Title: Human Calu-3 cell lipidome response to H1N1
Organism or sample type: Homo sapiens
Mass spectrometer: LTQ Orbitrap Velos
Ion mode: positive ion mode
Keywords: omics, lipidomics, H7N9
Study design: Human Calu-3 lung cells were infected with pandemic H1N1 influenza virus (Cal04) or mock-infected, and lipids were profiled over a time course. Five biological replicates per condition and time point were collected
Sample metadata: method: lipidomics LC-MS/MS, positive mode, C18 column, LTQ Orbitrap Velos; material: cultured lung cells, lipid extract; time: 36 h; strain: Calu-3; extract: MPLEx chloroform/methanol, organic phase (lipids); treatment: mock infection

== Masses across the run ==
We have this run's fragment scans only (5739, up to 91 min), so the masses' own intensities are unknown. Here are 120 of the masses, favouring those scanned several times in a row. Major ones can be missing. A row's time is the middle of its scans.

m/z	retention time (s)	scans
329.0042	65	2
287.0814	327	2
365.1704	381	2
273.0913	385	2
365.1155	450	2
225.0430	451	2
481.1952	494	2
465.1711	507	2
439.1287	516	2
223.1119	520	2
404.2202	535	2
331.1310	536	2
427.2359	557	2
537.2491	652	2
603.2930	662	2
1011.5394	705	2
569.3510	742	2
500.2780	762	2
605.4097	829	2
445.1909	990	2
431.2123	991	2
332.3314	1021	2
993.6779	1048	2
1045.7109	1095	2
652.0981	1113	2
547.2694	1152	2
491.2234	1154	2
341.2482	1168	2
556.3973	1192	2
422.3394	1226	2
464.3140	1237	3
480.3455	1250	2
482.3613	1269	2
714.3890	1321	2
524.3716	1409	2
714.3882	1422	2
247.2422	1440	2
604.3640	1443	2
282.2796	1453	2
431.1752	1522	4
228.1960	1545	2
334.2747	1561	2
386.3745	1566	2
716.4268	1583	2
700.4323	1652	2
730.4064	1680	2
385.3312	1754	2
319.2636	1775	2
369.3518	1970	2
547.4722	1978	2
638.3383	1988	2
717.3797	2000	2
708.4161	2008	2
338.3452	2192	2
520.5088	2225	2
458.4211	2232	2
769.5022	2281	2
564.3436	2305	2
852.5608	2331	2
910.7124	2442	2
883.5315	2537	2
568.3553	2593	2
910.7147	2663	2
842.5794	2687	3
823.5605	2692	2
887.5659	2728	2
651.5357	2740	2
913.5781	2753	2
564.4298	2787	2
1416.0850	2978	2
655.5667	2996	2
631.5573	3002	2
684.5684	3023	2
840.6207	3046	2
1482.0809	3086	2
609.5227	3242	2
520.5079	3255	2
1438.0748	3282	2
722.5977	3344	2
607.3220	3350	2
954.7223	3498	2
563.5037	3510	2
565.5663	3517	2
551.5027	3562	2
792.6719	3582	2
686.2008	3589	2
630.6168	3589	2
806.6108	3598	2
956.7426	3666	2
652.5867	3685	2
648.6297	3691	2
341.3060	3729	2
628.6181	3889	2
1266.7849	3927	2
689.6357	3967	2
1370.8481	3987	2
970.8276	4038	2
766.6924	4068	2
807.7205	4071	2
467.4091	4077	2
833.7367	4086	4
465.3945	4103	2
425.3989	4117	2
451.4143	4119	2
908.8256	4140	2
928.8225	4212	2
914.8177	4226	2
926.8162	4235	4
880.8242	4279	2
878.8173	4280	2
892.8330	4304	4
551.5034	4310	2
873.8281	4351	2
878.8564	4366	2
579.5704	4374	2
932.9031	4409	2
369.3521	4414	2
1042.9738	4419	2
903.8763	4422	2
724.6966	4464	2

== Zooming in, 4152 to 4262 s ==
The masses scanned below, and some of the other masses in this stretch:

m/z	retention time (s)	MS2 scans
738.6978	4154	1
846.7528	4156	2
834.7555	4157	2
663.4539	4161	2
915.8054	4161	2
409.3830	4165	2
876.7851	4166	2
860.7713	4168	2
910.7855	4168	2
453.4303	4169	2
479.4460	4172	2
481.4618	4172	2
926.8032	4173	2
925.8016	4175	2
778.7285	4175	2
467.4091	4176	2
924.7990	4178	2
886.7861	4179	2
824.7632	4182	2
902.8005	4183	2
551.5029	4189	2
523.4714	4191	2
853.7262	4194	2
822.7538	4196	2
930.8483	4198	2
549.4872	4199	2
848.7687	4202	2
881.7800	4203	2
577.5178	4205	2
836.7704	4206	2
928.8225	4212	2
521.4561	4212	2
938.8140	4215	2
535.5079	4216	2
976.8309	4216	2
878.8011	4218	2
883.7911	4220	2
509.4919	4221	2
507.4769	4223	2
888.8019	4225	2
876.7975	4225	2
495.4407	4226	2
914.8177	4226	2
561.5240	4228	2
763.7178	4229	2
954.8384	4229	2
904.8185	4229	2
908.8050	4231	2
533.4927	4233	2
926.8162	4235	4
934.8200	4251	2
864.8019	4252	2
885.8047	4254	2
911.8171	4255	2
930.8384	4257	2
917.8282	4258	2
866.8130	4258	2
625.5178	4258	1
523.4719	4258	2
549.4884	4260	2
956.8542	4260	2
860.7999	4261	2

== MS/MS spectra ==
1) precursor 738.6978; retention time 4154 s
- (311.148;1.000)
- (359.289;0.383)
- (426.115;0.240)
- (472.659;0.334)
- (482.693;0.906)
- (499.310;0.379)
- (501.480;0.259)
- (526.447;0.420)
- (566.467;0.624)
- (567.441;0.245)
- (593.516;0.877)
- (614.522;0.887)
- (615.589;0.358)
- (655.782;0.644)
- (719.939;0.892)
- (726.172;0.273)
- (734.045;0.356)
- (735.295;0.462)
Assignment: Ion formula probably C46H92NO5+.

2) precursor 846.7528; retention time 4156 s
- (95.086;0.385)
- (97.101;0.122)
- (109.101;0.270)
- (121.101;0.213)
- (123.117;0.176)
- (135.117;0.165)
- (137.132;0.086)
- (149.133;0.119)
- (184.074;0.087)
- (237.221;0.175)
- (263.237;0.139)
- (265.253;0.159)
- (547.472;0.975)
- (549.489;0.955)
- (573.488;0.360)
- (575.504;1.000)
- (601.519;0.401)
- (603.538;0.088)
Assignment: Lipid: TG 50:3 (C53H96O6, [M+NH4]+).
Assigned peaks:
m/z 95.086 C7H11+
m/z 97.101 C7H13+
m/z 109.101 C8H13+
m/z 121.101 C9H13+
m/z 123.117 C9H15+
m/z 135.117 C10H15+
m/z 137.132 C10H17+
m/z 149.133 C11H17+
m/z 237.221 C16H29O+
m/z 263.237 C18H31O+
m/z 265.253 C18H33O+
m/z 547.472 C35H63O4+
m/z 549.489 C35H65O4+
m/z 573.488 C37H65O4+
m/z 575.504 C37H67O4+
m/z 601.519 C39H69O4+

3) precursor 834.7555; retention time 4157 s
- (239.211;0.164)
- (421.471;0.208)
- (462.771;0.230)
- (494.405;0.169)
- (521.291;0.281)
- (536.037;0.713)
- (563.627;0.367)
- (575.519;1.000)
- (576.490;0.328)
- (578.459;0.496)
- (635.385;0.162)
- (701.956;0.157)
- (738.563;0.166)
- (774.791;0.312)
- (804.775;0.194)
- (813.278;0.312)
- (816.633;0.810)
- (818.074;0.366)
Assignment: Ion formula probably C52H100NO6+.

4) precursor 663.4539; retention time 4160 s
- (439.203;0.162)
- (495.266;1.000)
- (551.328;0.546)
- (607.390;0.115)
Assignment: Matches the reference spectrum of Tris(2,4-di-tert-butylphenyl)phosphate. Formula C42H63O4P, ion [M+H]+, structure C(C)(C)(C)c1cc(C(C)(C)C)ccc1OP(=O)(Oc1ccc(C(C)(C)C)cc1C(C)(C)C)Oc1ccc(C(C)(C)C)cc1C(C)(C)C.
Assigned peaks:
m/z 439.203 C26H32O4P+
m/z 495.266 C30H40O4P+
m/z 551.328 C34H48O4P+
m/z 607.390 C38H56O4P+ loss of C4H8

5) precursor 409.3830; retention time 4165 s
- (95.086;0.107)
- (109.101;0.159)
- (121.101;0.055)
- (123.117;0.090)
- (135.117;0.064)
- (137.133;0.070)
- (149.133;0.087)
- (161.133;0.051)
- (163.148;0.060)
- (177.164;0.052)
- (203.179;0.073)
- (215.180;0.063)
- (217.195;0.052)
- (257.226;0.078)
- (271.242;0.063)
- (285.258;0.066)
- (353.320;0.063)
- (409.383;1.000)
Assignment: Composition C30H49+; not identified further.
Assigned peaks:
m/z 95.086 C7H11+
m/z 109.101 C8H13+
m/z 121.101 C9H13+
m/z 123.117 C9H15+
m/z 135.117 C10H15+
m/z 137.133 C10H17+
m/z 149.133 C11H17+
m/z 161.133 C12H17+
m/z 163.148 C12H19+
m/z 177.164 C13H21+
m/z 203.179 C15H23+
m/z 215.180 C16H23+
m/z 217.195 C16H25+
m/z 257.226 C19H29+
m/z 271.242 C20H31+
m/z 285.258 C21H33+
m/z 353.320 C26H41+ loss of C4H8
m/z 409.383 precursor

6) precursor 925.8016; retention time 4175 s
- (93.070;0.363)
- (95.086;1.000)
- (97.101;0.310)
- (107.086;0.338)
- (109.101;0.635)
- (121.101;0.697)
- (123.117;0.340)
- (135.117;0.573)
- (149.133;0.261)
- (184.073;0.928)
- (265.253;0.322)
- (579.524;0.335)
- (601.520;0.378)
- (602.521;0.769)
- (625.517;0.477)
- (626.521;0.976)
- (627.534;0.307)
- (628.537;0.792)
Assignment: Ion C58H105N2O6+; neutral C58H101NO6, RDBE 9; structure open.
Assigned peaks:
m/z 93.070 C7H9+
m/z 95.086 C7H11+
m/z 97.101 C7H13+
m/z 107.086 C8H11+
m/z 109.101 C8H13+
m/z 121.101 C9H13+
m/z 123.117 C9H15+
m/z 135.117 C10H15+
m/z 149.133 C11H17+
m/z 265.253 C18H33O+
m/z 579.524 C39H67N2O+
m/z 601.520 C39H69O4+
m/z 627.534 C41H71O4+

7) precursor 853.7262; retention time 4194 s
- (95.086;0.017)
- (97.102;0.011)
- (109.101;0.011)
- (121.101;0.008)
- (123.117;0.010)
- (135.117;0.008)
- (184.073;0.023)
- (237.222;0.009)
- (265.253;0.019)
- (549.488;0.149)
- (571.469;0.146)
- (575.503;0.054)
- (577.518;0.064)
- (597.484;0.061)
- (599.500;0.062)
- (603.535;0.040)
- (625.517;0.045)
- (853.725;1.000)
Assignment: Ion formula probably C53H98NaO6+.
Assigned peaks:
m/z 95.086 C7H11+
m/z 97.102 C7H13+
m/z 109.101 C8H13+
m/z 121.101 C9H13+
m/z 123.117 C9H15+
m/z 135.117 C10H15+
m/z 237.222 C16H29O+
m/z 265.253 C18H33O+
m/z 571.469 C35H64NaO4+
m/z 597.484 C37H66NaO4+
m/z 599.500 C37H68NaO4+
m/z 603.535 C39H71O4+
m/z 625.517 C39H70NaO4+
m/z 853.725 precursor

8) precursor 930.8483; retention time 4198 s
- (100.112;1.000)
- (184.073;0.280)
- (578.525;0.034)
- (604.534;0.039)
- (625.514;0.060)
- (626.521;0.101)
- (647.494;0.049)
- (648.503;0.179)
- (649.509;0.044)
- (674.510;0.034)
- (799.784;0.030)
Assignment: Composition C59H112NO6+; not identified further. Class: Glycerolipids.

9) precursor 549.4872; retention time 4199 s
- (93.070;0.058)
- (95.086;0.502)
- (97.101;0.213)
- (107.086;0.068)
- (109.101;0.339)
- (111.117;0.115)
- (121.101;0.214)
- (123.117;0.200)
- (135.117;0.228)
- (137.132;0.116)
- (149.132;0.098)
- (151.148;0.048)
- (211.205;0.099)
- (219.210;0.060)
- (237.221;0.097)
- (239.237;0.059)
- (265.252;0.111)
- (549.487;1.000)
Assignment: Composition C35H65O4+; not identified further.
Assigned peaks:
m/z 93.070 C7H9+
m/z 95.086 C7H11+
m/z 97.101 C7H13+
m/z 107.086 C8H11+
m/z 109.101 C8H13+
m/z 111.117 C8H15+
m/z 121.101 C9H13+
m/z 123.117 C9H15+
m/z 135.117 C10H15+
m/z 137.132 C10H17+
m/z 149.132 C11H17+
m/z 151.148 C11H19+
m/z 211.205 C14H27O+
m/z 219.210 C16H27+
m/z 237.221 C16H29O+
m/z 239.237 C16H31O+
m/z 265.252 C18H33O+
m/z 549.487 precursor

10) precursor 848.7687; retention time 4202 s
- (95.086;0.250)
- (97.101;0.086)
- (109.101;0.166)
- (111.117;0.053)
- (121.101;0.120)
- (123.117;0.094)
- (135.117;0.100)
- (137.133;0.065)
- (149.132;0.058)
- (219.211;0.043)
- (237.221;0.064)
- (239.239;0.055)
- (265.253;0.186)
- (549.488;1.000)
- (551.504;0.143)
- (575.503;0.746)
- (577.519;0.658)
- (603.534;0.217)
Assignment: [M+NH4]+ of TG 50:2, C53H98O6 (rule-based lipid annotation).
Assigned peaks:
m/z 95.086 C7H11+
m/z 97.101 C7H13+
m/z 109.101 C8H13+
m/z 111.117 C8H15+
m/z 121.101 C9H13+
m/z 123.117 C9H15+
m/z 135.117 C10H15+
m/z 137.133 C10H17+
m/z 149.132 C11H17+
m/z 219.211 C16H27+
m/z 237.221 C16H29O+
m/z 265.253 C18H33O+
m/z 549.488 C35H65O4+
m/z 551.504 C35H67O4+
m/z 575.503 C37H67O4+
m/z 577.519 C37H69O4+
m/z 603.534 C39H71O4+

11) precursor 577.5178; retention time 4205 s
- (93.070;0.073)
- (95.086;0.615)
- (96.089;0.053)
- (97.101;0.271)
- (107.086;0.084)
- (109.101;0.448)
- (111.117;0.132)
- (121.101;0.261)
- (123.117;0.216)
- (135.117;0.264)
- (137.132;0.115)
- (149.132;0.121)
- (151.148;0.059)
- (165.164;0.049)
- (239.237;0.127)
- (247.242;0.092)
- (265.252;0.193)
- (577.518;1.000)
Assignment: Composition C37H69O4+; not identified further. Class: Glycerolipids.
Assigned peaks:
m/z 93.070 C7H9+
m/z 95.086 C7H11+
m/z 97.101 C7H13+
m/z 107.086 C8H11+
m/z 109.101 C8H13+
m/z 111.117 C8H15+
m/z 121.101 C9H13+
m/z 123.117 C9H15+
m/z 135.117 C10H15+
m/z 137.132 C10H17+
m/z 149.132 C11H17+
m/z 151.148 C11H19+
m/z 165.164 C12H21+
m/z 239.237 C16H31O+
m/z 247.242 C18H31+
m/z 265.252 C18H33O+
m/z 577.518 precursor

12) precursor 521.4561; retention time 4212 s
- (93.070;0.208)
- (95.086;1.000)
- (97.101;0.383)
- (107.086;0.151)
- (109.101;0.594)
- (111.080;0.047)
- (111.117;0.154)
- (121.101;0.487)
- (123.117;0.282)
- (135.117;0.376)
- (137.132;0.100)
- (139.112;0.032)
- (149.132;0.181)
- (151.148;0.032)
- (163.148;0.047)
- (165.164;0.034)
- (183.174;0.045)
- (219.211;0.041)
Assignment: Composition C33H61O4+; not identified further.
Assigned peaks:
m/z 93.070 C7H9+
m/z 95.086 C7H11+
m/z 97.101 C7H13+
m/z 107.086 C8H11+
m/z 109.101 C8H13+
m/z 111.080 C7H11O+
m/z 111.117 C8H15+
m/z 121.101 C9H13+
m/z 123.117 C9H15+
m/z 135.117 C10H15+
m/z 137.132 C10H17+
m/z 149.132 C11H17+
m/z 163.148 C12H19+
m/z 183.174 C12H23O+
m/z 219.211 C16H27+

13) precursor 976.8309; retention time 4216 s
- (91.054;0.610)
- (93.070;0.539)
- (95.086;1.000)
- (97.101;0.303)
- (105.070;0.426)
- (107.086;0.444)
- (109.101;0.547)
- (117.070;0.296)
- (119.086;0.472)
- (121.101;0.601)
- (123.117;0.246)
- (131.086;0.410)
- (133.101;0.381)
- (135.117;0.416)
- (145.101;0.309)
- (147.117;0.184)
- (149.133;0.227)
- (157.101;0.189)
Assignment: Ion formula probably C63H110NO6+.
Assigned peaks:
m/z 91.054 C7H7+
m/z 93.070 C7H9+
m/z 95.086 C7H11+
m/z 97.101 C7H13+
m/z 105.070 C8H9+
m/z 107.086 C8H11+
m/z 109.101 C8H13+
m/z 117.070 C9H9+
m/z 119.086 C9H11+
m/z 121.101 C9H13+
m/z 123.117 C9H15+
m/z 131.086 C10H11+
m/z 133.101 C10H13+
m/z 135.117 C10H15+
m/z 145.101 C11H13+
m/z 147.117 C11H15+
m/z 149.133 C11H17+
m/z 157.101 C12H13+

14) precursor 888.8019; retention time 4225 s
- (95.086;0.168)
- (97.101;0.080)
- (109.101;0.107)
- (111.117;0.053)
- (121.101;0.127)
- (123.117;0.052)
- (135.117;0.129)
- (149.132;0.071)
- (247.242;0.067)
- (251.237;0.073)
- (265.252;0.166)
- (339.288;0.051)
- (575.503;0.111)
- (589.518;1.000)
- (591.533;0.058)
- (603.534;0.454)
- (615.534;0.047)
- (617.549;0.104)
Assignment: triacylglycerol; TG 53:3; C56H102O6; [M+NH4]+.
Assigned peaks:
m/z 95.086 C7H11+
m/z 97.101 C7H13+
m/z 109.101 C8H13+
m/z 111.117 C8H15+
m/z 121.101 C9H13+
m/z 123.117 C9H15+
m/z 135.117 C10H15+
m/z 149.132 C11H17+
m/z 247.242 C18H31+
m/z 251.237 C17H31O+
m/z 265.252 C18H33O+
m/z 575.503 C37H67O4+
m/z 589.518 C38H69O4+
m/z 591.533 C38H71O4+
m/z 603.534 C39H71O4+
m/z 615.534 C40H71O4+
m/z 617.549 C40H73O4+

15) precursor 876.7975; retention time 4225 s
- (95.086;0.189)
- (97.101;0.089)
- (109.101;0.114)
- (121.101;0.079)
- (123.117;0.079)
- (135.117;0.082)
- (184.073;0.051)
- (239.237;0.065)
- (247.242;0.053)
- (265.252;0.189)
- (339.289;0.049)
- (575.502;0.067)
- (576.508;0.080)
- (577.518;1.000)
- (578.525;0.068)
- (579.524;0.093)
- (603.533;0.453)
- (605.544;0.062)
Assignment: Ion C55H106NO6+, likely [M+NH4]+ of C55H102O6; structure open.
Assigned peaks:
m/z 95.086 C7H11+
m/z 97.101 C7H13+
m/z 109.101 C8H13+
m/z 121.101 C9H13+
m/z 123.117 C9H15+
m/z 135.117 C10H15+
m/z 239.237 C16H31O+
m/z 247.242 C18H31+
m/z 265.252 C18H33O+
m/z 339.289 C21H39O3+
m/z 575.502 C37H67O4+
m/z 577.518 C37H69O4+
m/z 603.533 C39H71O4+

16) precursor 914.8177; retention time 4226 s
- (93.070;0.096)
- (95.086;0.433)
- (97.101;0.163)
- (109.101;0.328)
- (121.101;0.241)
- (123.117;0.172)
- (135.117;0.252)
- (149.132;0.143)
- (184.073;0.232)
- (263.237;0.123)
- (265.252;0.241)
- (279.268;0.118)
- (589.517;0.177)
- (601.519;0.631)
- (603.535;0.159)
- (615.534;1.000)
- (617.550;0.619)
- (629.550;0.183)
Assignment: triacylglycerol; TG 55:4; C58H104O6; [M+NH4]+. Only the total of carbons and double bonds is known.
Assigned peaks:
m/z 93.070 C7H9+
m/z 95.086 C7H11+
m/z 97.101 C7H13+
m/z 109.101 C8H13+
m/z 121.101 C9H13+
m/z 123.117 C9H15+
m/z 135.117 C10H15+
m/z 149.132 C11H17+
m/z 263.237 C18H31O+
m/z 265.252 C18H33O+
m/z 279.268 C19H35O+
m/z 589.517 C38H69O4+
m/z 601.519 C39H69O4+
m/z 603.535 C39H71O4+
m/z 615.534 C40H71O4+
m/z 617.550 C40H73O4+
m/z 629.550 C41H73O4+

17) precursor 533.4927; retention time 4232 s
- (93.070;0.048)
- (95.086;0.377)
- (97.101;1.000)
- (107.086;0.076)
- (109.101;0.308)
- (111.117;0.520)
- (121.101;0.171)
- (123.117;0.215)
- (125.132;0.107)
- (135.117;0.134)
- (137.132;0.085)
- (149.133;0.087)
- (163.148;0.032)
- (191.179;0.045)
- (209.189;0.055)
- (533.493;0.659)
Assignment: Ion formula probably C35H65O3+.
Assigned peaks:
m/z 93.070 C7H9+
m/z 95.086 C7H11+
m/z 97.101 C7H13+
m/z 107.086 C8H11+
m/z 109.101 C8H13+
m/z 111.117 C8H15+
m/z 121.101 C9H13+
m/z 123.117 C9H15+
m/z 125.132 C9H17+
m/z 135.117 C10H15+
m/z 137.132 C10H17+
m/z 149.133 C11H17+
m/z 191.179 C14H23+
m/z 533.493 precursor

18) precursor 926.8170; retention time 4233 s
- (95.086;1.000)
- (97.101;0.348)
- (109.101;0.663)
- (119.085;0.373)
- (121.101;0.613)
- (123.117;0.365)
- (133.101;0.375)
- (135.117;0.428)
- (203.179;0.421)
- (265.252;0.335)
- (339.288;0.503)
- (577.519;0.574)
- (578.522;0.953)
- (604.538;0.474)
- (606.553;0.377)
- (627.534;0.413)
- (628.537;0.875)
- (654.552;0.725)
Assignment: [M+NH4]+ of TG 56:5, C59H104O6 (rule-based lipid annotation).
Assigned peaks:
m/z 95.086 C7H11+
m/z 97.101 C7H13+
m/z 109.101 C8H13+
m/z 119.085 C9H11+
m/z 121.101 C9H13+
m/z 123.117 C9H15+
m/z 133.101 C10H13+
m/z 135.117 C10H15+
m/z 203.179 C15H23+
m/z 265.252 C18H33O+
m/z 339.288 C21H39O3+
m/z 577.519 C37H69O4+
m/z 627.534 C41H71O4+

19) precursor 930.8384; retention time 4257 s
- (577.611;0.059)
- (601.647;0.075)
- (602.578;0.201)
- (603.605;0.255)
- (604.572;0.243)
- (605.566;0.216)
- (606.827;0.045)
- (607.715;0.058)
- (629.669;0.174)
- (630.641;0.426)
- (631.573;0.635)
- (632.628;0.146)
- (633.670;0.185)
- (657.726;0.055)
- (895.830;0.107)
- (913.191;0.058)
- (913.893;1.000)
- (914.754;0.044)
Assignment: Ion formula probably C59H110NO6+. What was isolated is the M+2 isotope of that ion.

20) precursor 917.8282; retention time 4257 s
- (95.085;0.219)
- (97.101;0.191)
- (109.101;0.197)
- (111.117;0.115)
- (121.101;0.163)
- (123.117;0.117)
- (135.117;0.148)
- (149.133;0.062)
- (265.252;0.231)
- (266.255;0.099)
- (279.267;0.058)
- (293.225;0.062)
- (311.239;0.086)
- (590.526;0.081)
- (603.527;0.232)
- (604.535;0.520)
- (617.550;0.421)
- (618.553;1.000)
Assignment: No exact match. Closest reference: TG 53:3 ([M+NH4]+ 888.8015), shifted by +29.0265 (+CH3N). (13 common, 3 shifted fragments) Ion C57H109N2O6+, neutral C57H105NO6. Treat the relationship as a lead only.
Assigned peaks:
m/z 95.085 C7H11+
m/z 97.101 C7H13+
m/z 109.101 C8H13+
m/z 111.117 C8H15+
m/z 121.101 C9H13+
m/z 123.117 C9H15+
m/z 135.117 C10H15+
m/z 149.133 C11H17+
m/z 265.252 C18H33O+
m/z 617.550 C40H73O4+

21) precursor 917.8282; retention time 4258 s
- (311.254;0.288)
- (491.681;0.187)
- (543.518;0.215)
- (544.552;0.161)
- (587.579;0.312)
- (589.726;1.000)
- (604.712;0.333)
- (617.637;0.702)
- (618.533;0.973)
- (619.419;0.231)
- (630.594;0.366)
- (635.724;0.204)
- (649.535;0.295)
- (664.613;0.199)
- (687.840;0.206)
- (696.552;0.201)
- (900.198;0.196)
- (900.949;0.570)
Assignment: Ion formula probably C57H109N2O6+. This ion alone may not settle the call.

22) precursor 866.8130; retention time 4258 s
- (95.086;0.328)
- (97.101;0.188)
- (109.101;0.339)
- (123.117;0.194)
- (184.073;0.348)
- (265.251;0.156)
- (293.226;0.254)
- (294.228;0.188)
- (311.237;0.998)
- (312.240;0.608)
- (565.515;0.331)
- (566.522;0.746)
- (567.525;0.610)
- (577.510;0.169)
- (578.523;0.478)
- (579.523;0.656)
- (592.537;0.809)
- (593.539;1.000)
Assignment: By mass alone: 123.117 C9H15+, 109.101 C8H13+, 97.101 C7H13+, 95.086 C7H11+.

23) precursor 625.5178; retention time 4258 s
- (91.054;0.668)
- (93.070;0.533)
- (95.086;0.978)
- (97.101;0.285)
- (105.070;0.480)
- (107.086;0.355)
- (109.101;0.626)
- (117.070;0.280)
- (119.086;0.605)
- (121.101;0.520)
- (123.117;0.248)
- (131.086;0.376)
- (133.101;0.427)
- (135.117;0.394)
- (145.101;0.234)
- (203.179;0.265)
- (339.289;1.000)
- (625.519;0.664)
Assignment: Ion C41H69O4+, likely [M+H-H2O]+ of C41H70O5; structure open. Class: Glycerolipids.
Assigned peaks:
m/z 91.054 C7H7+
m/z 93.070 C7H9+
m/z 95.086 C7H11+
m/z 97.101 C7H13+
m/z 105.070 C8H9+
m/z 107.086 C8H11+
m/z 109.101 C8H13+
m/z 117.070 C9H9+
m/z 119.086 C9H11+
m/z 121.101 C9H13+
m/z 123.117 C9H15+
m/z 131.086 C10H11+
m/z 133.101 C10H13+
m/z 135.117 C10H15+
m/z 145.101 C11H13+
m/z 203.179 C15H23+
m/z 339.289 C21H39O3+
m/z 625.519 precursor

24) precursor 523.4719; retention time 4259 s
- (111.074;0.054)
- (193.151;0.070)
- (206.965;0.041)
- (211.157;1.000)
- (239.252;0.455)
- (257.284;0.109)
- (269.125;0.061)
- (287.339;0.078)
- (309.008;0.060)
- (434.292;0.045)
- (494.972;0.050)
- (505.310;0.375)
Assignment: Composition C33H63O4+; not identified further. This scan alone may not settle the call.

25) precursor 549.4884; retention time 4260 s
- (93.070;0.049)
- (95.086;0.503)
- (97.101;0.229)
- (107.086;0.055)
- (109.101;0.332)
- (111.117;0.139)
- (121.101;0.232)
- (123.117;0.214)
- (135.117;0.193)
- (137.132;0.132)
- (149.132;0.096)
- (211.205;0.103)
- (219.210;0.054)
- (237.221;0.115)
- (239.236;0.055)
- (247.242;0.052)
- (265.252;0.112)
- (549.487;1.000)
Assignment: Composition C35H65O4+; not identified further.
Assigned peaks:
m/z 93.070 C7H9+
m/z 95.086 C7H11+
m/z 97.101 C7H13+
m/z 107.086 C8H11+
m/z 109.101 C8H13+
m/z 111.117 C8H15+
m/z 121.101 C9H13+
m/z 123.117 C9H15+
m/z 135.117 C10H15+
m/z 137.132 C10H17+
m/z 149.132 C11H17+
m/z 211.205 C14H27O+
m/z 219.210 C16H27+
m/z 237.221 C16H29O+
m/z 239.236 C16H31O+
m/z 247.242 C18H31+
m/z 265.252 C18H33O+
m/z 549.487 precursor

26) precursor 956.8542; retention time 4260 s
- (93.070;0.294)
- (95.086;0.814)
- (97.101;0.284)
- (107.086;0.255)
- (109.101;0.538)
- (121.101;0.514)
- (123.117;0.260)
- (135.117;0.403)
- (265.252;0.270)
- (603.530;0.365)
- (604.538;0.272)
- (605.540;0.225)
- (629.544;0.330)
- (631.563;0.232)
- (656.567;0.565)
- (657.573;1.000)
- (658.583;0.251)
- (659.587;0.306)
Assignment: Ion formula probably C61H112NO6+. What was isolated is the M+2 isotope of that ion.

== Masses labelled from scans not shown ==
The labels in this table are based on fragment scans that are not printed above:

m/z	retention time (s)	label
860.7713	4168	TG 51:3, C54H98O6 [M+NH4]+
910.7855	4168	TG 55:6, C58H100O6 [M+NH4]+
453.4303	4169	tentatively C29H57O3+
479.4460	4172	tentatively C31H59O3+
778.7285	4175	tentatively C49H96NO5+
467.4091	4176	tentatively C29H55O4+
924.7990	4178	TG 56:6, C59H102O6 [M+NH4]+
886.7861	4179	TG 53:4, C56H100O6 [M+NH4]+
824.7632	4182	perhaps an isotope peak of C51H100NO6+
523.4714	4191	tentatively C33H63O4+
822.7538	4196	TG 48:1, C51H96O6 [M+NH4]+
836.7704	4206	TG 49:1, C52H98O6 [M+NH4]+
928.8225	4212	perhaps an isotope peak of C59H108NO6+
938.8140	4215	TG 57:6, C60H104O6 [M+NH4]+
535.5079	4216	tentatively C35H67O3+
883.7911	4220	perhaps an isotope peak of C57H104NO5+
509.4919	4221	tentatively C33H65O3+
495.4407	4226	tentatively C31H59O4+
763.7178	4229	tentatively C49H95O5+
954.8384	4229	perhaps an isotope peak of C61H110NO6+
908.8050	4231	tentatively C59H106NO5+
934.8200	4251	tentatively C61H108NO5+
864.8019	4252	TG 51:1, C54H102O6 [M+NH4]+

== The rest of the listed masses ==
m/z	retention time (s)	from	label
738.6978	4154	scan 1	tentatively C46H92NO5+
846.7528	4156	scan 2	TG 50:3, C53H96O6 [M+NH4]+
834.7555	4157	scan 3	tentatively C52H100NO6+
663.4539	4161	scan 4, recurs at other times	putatively Tris(2,4-di-tert-butylphenyl)phosphate, C42H63O4P [M+H]+, usually a lab contaminant (perhaps background, or a peak's tail)
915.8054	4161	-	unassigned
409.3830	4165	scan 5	C30H49+
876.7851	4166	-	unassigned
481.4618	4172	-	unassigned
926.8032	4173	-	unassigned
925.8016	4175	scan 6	C58H105N2O6+
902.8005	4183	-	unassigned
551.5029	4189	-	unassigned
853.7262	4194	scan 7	tentatively C53H98NaO6+
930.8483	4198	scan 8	C59H112NO6+
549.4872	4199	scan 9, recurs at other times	C35H65O4+ (perhaps background, or a peak's tail)
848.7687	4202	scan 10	TG 50:2, C53H98O6 [M+NH4]+
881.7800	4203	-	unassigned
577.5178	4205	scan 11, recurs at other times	C37H69O4+ (perhaps background, or a peak's tail)
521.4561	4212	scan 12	C33H61O4+
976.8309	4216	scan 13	tentatively C63H110NO6+
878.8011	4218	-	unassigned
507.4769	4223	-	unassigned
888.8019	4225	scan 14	TG 53:3, C56H102O6 [M+NH4]+
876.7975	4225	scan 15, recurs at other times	probably C55H102O6 [M+NH4]+ (perhaps background, or a peak's tail)
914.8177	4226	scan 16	TG 55:4, C58H104O6 [M+NH4]+
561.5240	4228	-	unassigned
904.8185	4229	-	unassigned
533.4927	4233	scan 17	tentatively C35H65O3+
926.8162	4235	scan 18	TG 56:5, C59H104O6 [M+NH4]+
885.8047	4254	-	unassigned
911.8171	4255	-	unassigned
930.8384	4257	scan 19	perhaps an isotope peak of C59H110NO6+
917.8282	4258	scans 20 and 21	probably C57H105NO6 [M+NH4]+
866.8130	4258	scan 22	unassigned
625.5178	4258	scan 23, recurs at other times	probably C41H70O5 [M+H-H2O]+ (perhaps background, or a peak's tail)
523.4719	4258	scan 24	probably C33H63O4+
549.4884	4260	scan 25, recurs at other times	C35H65O4+ (perhaps background, or a peak's tail)
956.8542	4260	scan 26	perhaps an isotope peak of C61H112NO6+
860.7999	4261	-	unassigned